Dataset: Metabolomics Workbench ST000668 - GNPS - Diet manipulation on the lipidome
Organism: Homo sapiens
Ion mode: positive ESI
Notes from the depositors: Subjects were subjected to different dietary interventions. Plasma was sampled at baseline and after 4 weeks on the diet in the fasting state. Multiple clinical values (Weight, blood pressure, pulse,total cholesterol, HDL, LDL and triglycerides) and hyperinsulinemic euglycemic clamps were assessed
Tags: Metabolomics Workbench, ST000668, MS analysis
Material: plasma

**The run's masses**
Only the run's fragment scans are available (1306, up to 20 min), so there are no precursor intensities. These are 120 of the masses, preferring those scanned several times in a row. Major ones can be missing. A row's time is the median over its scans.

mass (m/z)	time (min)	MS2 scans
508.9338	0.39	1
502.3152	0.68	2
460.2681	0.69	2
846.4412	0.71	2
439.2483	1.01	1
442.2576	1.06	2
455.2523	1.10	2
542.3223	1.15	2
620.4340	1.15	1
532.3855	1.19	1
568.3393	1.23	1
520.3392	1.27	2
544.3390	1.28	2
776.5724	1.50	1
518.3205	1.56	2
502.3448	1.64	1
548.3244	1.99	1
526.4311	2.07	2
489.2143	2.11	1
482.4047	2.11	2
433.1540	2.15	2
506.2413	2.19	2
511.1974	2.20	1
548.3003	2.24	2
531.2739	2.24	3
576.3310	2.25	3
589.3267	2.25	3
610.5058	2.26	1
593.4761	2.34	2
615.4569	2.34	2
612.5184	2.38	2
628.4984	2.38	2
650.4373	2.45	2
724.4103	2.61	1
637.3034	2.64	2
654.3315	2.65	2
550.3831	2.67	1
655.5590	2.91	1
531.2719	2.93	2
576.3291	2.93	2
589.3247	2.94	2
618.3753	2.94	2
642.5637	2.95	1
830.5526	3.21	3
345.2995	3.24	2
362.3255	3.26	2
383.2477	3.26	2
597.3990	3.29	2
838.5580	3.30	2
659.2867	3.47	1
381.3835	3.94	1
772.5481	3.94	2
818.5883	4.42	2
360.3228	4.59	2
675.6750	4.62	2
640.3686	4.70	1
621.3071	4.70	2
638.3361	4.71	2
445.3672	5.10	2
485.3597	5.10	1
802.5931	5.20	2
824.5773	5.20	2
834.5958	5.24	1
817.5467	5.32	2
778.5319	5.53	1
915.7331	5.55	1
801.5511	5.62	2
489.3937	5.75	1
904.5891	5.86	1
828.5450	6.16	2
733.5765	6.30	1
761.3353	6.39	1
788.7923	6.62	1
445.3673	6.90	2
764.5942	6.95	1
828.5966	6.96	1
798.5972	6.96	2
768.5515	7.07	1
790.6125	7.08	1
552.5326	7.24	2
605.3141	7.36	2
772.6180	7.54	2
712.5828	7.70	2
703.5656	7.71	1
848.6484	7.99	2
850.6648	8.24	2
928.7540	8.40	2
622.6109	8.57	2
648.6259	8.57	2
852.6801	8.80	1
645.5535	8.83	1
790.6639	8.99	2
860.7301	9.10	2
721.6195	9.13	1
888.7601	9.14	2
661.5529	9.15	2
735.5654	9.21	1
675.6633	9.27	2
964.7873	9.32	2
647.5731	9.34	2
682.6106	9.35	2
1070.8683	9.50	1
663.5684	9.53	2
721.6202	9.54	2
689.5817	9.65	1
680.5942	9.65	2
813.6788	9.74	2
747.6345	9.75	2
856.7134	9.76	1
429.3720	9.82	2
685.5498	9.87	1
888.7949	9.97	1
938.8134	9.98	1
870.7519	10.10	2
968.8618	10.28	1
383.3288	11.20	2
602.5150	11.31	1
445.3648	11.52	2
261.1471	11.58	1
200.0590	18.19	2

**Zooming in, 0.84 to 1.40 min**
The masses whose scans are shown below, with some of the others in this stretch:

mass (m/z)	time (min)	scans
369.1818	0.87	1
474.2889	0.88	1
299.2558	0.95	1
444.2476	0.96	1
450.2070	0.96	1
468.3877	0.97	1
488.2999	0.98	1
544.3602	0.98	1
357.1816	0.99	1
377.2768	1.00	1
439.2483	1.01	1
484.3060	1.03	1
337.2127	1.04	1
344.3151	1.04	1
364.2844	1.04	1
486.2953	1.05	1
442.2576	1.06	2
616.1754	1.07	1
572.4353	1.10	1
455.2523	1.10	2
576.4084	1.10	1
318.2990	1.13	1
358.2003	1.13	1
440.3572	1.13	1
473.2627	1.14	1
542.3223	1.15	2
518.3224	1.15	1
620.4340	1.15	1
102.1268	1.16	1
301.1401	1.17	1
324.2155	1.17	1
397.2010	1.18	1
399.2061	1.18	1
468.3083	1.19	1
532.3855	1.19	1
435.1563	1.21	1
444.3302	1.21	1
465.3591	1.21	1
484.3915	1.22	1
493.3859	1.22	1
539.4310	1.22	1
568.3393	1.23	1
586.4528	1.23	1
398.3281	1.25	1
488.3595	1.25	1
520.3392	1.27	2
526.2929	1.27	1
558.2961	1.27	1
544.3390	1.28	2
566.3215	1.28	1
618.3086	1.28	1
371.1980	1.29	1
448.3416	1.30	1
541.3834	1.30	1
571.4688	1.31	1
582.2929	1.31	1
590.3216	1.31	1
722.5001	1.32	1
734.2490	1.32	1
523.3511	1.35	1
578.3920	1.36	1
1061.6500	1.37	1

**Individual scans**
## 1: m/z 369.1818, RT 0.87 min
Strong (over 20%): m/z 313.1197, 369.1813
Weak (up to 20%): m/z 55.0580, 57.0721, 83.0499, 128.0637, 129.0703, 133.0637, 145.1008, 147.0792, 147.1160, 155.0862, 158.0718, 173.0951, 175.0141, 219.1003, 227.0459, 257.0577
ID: Ion formula probably C21H25N2O4+. Confidence 0.73.
Annotated peaks:
- m/z 83.0499 C5H7O+
- m/z 133.0637 C9H9O+
- m/z 173.0951 C12H13O+
- m/z 219.1003 C13H15O3+
- m/z 227.0459 C12H7N2O3+
- m/z 313.1197 C17H17N2O4+ (C4H8 lost)
- m/z 369.1813 precursor

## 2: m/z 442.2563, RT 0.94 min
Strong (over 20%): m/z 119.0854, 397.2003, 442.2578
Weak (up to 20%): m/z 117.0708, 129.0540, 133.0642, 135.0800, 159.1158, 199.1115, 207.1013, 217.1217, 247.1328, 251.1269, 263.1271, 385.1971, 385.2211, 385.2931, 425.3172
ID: Ion formula probably C26H36NO5+. Confidence 0.56.
Annotated peaks:
- m/z 119.0854 C9H11+
- m/z 133.0642 C9H9O+
- m/z 135.0800 C9H11O+
- m/z 159.1158 C12H15+
- m/z 207.1013 C12H15O3+
- m/z 217.1217 C14H17O2+
- m/z 247.1328 C15H19O3+
- m/z 251.1269 C14H19O4+
- m/z 263.1271 C15H19O4+
- m/z 397.2003 C24H29O5+ (C2H7N lost)
- m/z 442.2578 precursor

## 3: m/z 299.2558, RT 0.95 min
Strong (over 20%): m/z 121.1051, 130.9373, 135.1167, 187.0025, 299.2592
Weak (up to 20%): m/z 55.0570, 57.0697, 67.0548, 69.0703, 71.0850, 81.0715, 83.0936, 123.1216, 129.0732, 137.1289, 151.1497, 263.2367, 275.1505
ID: The ion is C18H35O3+. This scan alone may not settle the call.

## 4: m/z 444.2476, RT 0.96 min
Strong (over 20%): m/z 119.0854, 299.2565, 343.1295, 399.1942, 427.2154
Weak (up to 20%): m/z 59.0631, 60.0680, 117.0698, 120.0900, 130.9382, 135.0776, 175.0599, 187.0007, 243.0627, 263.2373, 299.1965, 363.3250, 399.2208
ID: Fragments with one fitting formula: 119.0854 C9H11+, 117.0698 C9H9+. No formula scored well. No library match.

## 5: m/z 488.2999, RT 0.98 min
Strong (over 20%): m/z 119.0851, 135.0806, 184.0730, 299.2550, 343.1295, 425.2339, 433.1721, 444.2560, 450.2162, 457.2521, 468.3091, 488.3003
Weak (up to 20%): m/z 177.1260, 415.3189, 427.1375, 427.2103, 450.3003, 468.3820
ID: Fragments with one fitting formula: 135.0806 C9H11O+, 119.0851 C9H11+. No formula scored well. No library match.

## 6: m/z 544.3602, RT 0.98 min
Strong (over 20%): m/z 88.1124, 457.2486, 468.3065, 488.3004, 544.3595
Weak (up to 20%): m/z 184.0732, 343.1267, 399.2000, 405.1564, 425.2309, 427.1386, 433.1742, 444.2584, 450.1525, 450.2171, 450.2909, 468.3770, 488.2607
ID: Mass differences fit C4H8 to 488.3004. Fragments with one fitting formula: 88.1124 C5H14N+. No formula scored well. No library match.

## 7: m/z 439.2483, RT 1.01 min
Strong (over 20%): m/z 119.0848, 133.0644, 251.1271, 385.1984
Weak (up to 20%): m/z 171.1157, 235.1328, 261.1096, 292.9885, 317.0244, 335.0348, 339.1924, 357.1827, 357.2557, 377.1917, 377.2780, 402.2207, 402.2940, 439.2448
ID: Fragments with one fitting formula: 119.0848 C9H11+. Ranked ion formulas (unconfirmed): C27H35O5+, score 0.20. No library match.

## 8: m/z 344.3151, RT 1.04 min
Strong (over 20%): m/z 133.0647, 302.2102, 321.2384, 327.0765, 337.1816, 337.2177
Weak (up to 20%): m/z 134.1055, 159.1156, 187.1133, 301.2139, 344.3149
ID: Ion formula probably C20H42NO3+. This scan alone may not settle the call. Much of the strong signal is not assigned to this ion.

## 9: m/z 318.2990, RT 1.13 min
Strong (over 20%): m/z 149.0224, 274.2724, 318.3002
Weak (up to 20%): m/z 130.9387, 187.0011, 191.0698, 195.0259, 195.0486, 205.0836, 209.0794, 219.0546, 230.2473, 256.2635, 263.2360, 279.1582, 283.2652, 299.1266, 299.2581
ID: Likely formula C18H40NO3 ([M]+, ion C18H40NO3+).

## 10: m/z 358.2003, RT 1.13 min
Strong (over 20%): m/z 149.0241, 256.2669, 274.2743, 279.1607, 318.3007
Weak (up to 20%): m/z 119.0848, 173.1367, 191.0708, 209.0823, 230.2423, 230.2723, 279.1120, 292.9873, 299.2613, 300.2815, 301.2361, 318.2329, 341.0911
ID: Ion formula probably C21H28NO4+. This scan alone may not settle the call. Much of the strong signal is not assigned to this ion.

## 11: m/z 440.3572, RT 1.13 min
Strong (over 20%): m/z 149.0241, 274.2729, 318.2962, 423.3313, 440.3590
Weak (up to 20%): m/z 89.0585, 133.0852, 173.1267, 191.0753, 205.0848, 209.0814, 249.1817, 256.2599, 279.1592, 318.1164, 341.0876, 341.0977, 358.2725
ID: Ion formula probably C22H50NO7+. This scan alone may not settle the call.

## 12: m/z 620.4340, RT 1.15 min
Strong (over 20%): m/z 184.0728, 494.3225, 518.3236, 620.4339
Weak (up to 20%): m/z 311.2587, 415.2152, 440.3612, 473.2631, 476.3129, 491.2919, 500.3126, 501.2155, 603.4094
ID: Ion formula probably C32H62NO10+. This scan alone may not settle the call. Much of the strong signal is not assigned to this ion.

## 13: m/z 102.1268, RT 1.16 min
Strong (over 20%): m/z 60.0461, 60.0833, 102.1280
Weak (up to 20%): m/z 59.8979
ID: Ion formula probably C6H16N+. Much of the strong signal is not assigned to this ion.

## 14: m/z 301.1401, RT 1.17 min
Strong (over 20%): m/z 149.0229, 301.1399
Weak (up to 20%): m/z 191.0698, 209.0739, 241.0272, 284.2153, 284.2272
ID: The ion is C16H22NaO4+. Confidence 1.00. Class: Benzene and substituted derivatives. Possibly formed in the source.
Annotated peaks:
- m/z 149.0229 C8H5O3+
- m/z 191.0698 C11H11O3+
- m/z 301.1399 precursor

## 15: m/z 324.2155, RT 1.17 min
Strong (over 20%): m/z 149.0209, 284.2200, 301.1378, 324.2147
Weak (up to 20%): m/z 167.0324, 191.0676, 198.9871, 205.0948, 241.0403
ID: Ion formula probably C18H30NO4+. Much of the strong signal is not assigned to this ion.

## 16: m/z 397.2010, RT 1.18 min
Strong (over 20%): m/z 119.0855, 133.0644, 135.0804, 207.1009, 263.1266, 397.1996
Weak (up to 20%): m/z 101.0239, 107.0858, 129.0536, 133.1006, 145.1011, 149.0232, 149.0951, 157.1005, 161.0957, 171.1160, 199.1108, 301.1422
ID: Ion formula probably C24H29O5+. Confidence 0.58.
Annotated peaks:
- m/z 101.0239 C4H5O3+
- m/z 107.0858 C8H11+
- m/z 119.0855 C9H11+
- m/z 129.0536 C6H9O3+
- m/z 133.0644 C9H9O+
- m/z 133.1006 C10H13+
- m/z 135.0804 C9H11O+
- m/z 145.1011 C11H13+
- m/z 149.0232 C8H5O3+
- m/z 149.0951 C10H13O+
- m/z 157.1005 C12H13+
- m/z 161.0957 C11H13O+
- m/z 171.1160 C13H15+
- m/z 199.1108 C14H15O+
- m/z 207.1009 C12H15O3+
- m/z 263.1266 C15H19O4+
- m/z 301.1422 C18H21O4+ (C6H8O lost)
- m/z 397.1996 precursor
Ranked candidates for C24H30O6 [M+H-H2O]+:
- Dimethyldibenzylidene sorbitol, Cc1ccc(C2OC3COC(c4ccc(C)c(C)c4)OC3C(C(O)CO)O2)cc1C 0.10
- Cc1cc(C)cc(C2OC3COC(c4cc(C)cc(C)c4)OC3C(C(O)CO)O2)c1 0.03
- none of these 0.87

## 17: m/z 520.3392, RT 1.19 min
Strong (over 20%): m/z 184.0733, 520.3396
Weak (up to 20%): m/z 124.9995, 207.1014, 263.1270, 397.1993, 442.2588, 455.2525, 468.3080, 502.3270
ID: A weak lead: LPC 18:2, C26H50NO7P, [M+H]+. Confidence 0.52.
Annotated peaks:
- m/z 184.0733 C5H15NO4P+
- m/z 468.3080 C22H47NO7P+ (C4H4 lost)
- m/z 520.3396 precursor

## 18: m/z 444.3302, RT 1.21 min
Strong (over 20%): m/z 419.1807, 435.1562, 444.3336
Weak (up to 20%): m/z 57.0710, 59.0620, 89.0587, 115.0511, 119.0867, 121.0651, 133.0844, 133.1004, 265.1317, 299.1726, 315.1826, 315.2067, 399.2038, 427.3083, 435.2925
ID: Ion formula probably C24H46NO6+. This scan alone may not settle the call. Much of the strong signal is not assigned to this ion.

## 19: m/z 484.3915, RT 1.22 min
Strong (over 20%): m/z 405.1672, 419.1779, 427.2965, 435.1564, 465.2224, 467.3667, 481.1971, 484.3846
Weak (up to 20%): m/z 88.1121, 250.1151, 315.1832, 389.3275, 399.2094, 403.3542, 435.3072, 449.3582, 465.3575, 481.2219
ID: Mass differences fit NH3 to 467.3667. Fragments with one fitting formula: 88.1121 C5H14N+. No formula scored well. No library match.

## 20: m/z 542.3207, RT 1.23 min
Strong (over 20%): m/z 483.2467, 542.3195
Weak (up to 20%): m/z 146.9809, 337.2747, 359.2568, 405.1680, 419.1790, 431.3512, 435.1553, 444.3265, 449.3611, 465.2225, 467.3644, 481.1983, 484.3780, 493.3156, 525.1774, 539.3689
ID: The ion is C26H50NNaO7P+. This scan alone may not settle the call.

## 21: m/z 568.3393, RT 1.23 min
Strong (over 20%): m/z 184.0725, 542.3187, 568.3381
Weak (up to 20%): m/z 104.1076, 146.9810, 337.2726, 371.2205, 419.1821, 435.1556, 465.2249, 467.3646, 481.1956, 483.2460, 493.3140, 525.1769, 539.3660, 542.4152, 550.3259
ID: Ion formula probably C30H51NO7P+. This scan alone may not settle the call.

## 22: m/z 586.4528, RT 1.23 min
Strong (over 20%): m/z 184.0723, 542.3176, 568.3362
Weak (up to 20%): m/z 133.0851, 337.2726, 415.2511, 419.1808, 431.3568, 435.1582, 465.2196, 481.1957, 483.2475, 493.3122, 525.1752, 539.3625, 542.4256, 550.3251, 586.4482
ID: Likely formula C29H60O10 ([M+NH4]+, ion C29H64NO10+). Much of the strong signal is not assigned to this ion.

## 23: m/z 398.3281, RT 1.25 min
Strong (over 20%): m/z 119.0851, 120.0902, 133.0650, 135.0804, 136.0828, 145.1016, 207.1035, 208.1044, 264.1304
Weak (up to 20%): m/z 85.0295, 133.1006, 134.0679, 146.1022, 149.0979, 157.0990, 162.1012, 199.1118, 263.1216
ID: Fragments with one fitting formula: 145.1016 C11H13+, 133.1006 C10H13+, 119.0851 C9H11+. No formula scored well. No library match.

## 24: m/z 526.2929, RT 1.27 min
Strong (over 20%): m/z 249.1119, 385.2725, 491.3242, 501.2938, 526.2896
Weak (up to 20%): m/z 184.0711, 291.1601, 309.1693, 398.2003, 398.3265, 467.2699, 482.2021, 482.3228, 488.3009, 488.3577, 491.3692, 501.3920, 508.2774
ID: Level 4: C27H45NO7P+.
Annotated peaks:
- m/z 249.1119 C14H17O4+
- m/z 291.1601 C17H23O4+
- m/z 385.2725 C25H37O3+
- m/z 526.2896 precursor

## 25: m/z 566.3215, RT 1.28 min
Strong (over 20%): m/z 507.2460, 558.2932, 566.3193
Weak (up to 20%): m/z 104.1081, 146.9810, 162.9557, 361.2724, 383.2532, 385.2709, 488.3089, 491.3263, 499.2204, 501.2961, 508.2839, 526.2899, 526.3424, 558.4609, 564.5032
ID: The ion is C28H50NNaO7P+.

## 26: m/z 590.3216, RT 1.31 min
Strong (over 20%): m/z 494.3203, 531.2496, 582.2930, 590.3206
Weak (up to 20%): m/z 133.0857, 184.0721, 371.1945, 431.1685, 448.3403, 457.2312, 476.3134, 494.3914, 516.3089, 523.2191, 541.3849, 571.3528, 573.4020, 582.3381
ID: Ion formula probably C30H50NNaO7P+. This scan alone may not settle the call.

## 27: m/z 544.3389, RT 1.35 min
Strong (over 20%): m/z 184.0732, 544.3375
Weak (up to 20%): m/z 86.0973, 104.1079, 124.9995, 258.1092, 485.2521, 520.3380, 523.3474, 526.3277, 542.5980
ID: Fragments are those of a lysophosphatidylcholine. Mass fits LPC 20:4, C28H50NO7P, as [M+H]+.
Annotated peaks:
- m/z 104.1079 C5H14NO+
- m/z 184.0732 C5H15NO4P+
- m/z 526.3277 C28H49NO6P+ (H2O lost)
- m/z 544.3375 precursor

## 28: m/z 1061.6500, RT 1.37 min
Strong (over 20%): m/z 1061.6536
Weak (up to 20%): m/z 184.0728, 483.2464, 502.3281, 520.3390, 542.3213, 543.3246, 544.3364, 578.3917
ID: Ion formula probably C52H100N2NaO14P2+. This scan alone may not settle the call.

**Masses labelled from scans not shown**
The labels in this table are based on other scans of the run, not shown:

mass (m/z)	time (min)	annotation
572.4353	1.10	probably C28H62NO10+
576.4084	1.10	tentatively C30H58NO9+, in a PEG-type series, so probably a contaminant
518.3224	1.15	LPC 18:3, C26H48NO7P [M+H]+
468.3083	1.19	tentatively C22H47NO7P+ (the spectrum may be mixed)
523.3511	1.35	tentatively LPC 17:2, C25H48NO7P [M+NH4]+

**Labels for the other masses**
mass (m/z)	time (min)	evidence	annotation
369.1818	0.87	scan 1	tentatively C21H25N2O4+
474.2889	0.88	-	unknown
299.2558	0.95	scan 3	probably C18H35O3+
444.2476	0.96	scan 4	unknown
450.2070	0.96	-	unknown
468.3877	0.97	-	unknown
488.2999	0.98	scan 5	unknown
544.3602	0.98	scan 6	unknown
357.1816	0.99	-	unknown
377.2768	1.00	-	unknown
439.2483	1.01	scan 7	unknown
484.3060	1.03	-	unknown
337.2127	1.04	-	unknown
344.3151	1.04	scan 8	tentatively C20H42NO3+ (the spectrum may be mixed)
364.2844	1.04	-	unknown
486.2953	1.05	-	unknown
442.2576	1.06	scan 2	tentatively C26H36NO5+
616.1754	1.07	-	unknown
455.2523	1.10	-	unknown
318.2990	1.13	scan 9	probably C18H40NO3 [M]+
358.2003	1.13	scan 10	tentatively C21H28NO4+ (the spectrum may be mixed)
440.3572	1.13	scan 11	tentatively C22H50NO7+
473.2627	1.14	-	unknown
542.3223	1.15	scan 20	probably C26H50NNaO7P+
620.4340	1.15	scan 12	tentatively C32H62NO10+ (the spectrum may be mixed), in a PEG-type series, so probably a contaminant
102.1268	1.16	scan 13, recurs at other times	tentatively C6H16N+ (the spectrum may be mixed) (perhaps background, or a peak's tail)
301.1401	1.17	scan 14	C16H22NaO4+
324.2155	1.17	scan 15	tentatively C18H30NO4+ (the spectrum may be mixed)
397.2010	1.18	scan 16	tentatively C24H29O5+
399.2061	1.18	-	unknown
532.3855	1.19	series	likely an ethoxylated polymer, one of a series 44.026 Da apart in neutral mass
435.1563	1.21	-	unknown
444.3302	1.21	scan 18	tentatively C24H46NO6+ (the spectrum may be mixed), in a PEG-type series, so probably a contaminant
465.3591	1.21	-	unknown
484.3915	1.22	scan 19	unknown
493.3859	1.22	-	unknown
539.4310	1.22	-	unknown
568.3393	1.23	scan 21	tentatively C30H51NO7P+
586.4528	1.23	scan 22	probably C29H60O10 [M+NH4]+ (the spectrum may be mixed)
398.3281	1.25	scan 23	unknown
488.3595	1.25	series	likely an ethoxylated polymer, one of a series 44.026 Da apart in neutral mass
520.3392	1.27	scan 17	tentatively LPC 18:2, C26H50NO7P [M+H]+
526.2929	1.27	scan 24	C27H45NO7P+
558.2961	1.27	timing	probably [M+K]+ of the molecule that gives 520.3392 (tentatively LPC 18:2)
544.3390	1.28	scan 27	LPC 20:4, C28H50NO7P [M+H]+
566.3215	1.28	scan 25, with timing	probably [M+Na]+ of the molecule that gives 544.3390 (LPC 20:4)
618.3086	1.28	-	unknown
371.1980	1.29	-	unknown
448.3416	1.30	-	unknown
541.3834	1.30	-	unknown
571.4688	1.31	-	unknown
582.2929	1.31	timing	probably [M+K]+ of the molecule that gives 544.3390 (LPC 20:4)
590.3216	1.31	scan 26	tentatively C30H50NNaO7P+
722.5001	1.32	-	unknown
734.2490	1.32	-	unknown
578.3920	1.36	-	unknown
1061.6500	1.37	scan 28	tentatively C52H100N2NaO14P2+

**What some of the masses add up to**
- At 1.27 min, 2 masses probably come from one molecule, tentatively LPC 18:2 (C26H50NO7P): 520.3392 [M+H]+ and 558.2961 [M+K]+.
- At 1.28 min, 3 masses probably come from one molecule, LPC 20:4 (C28H50NO7P): 544.3390 [M+H]+, 566.3215 [M+Na]+ and 582.2929 [M+K]+.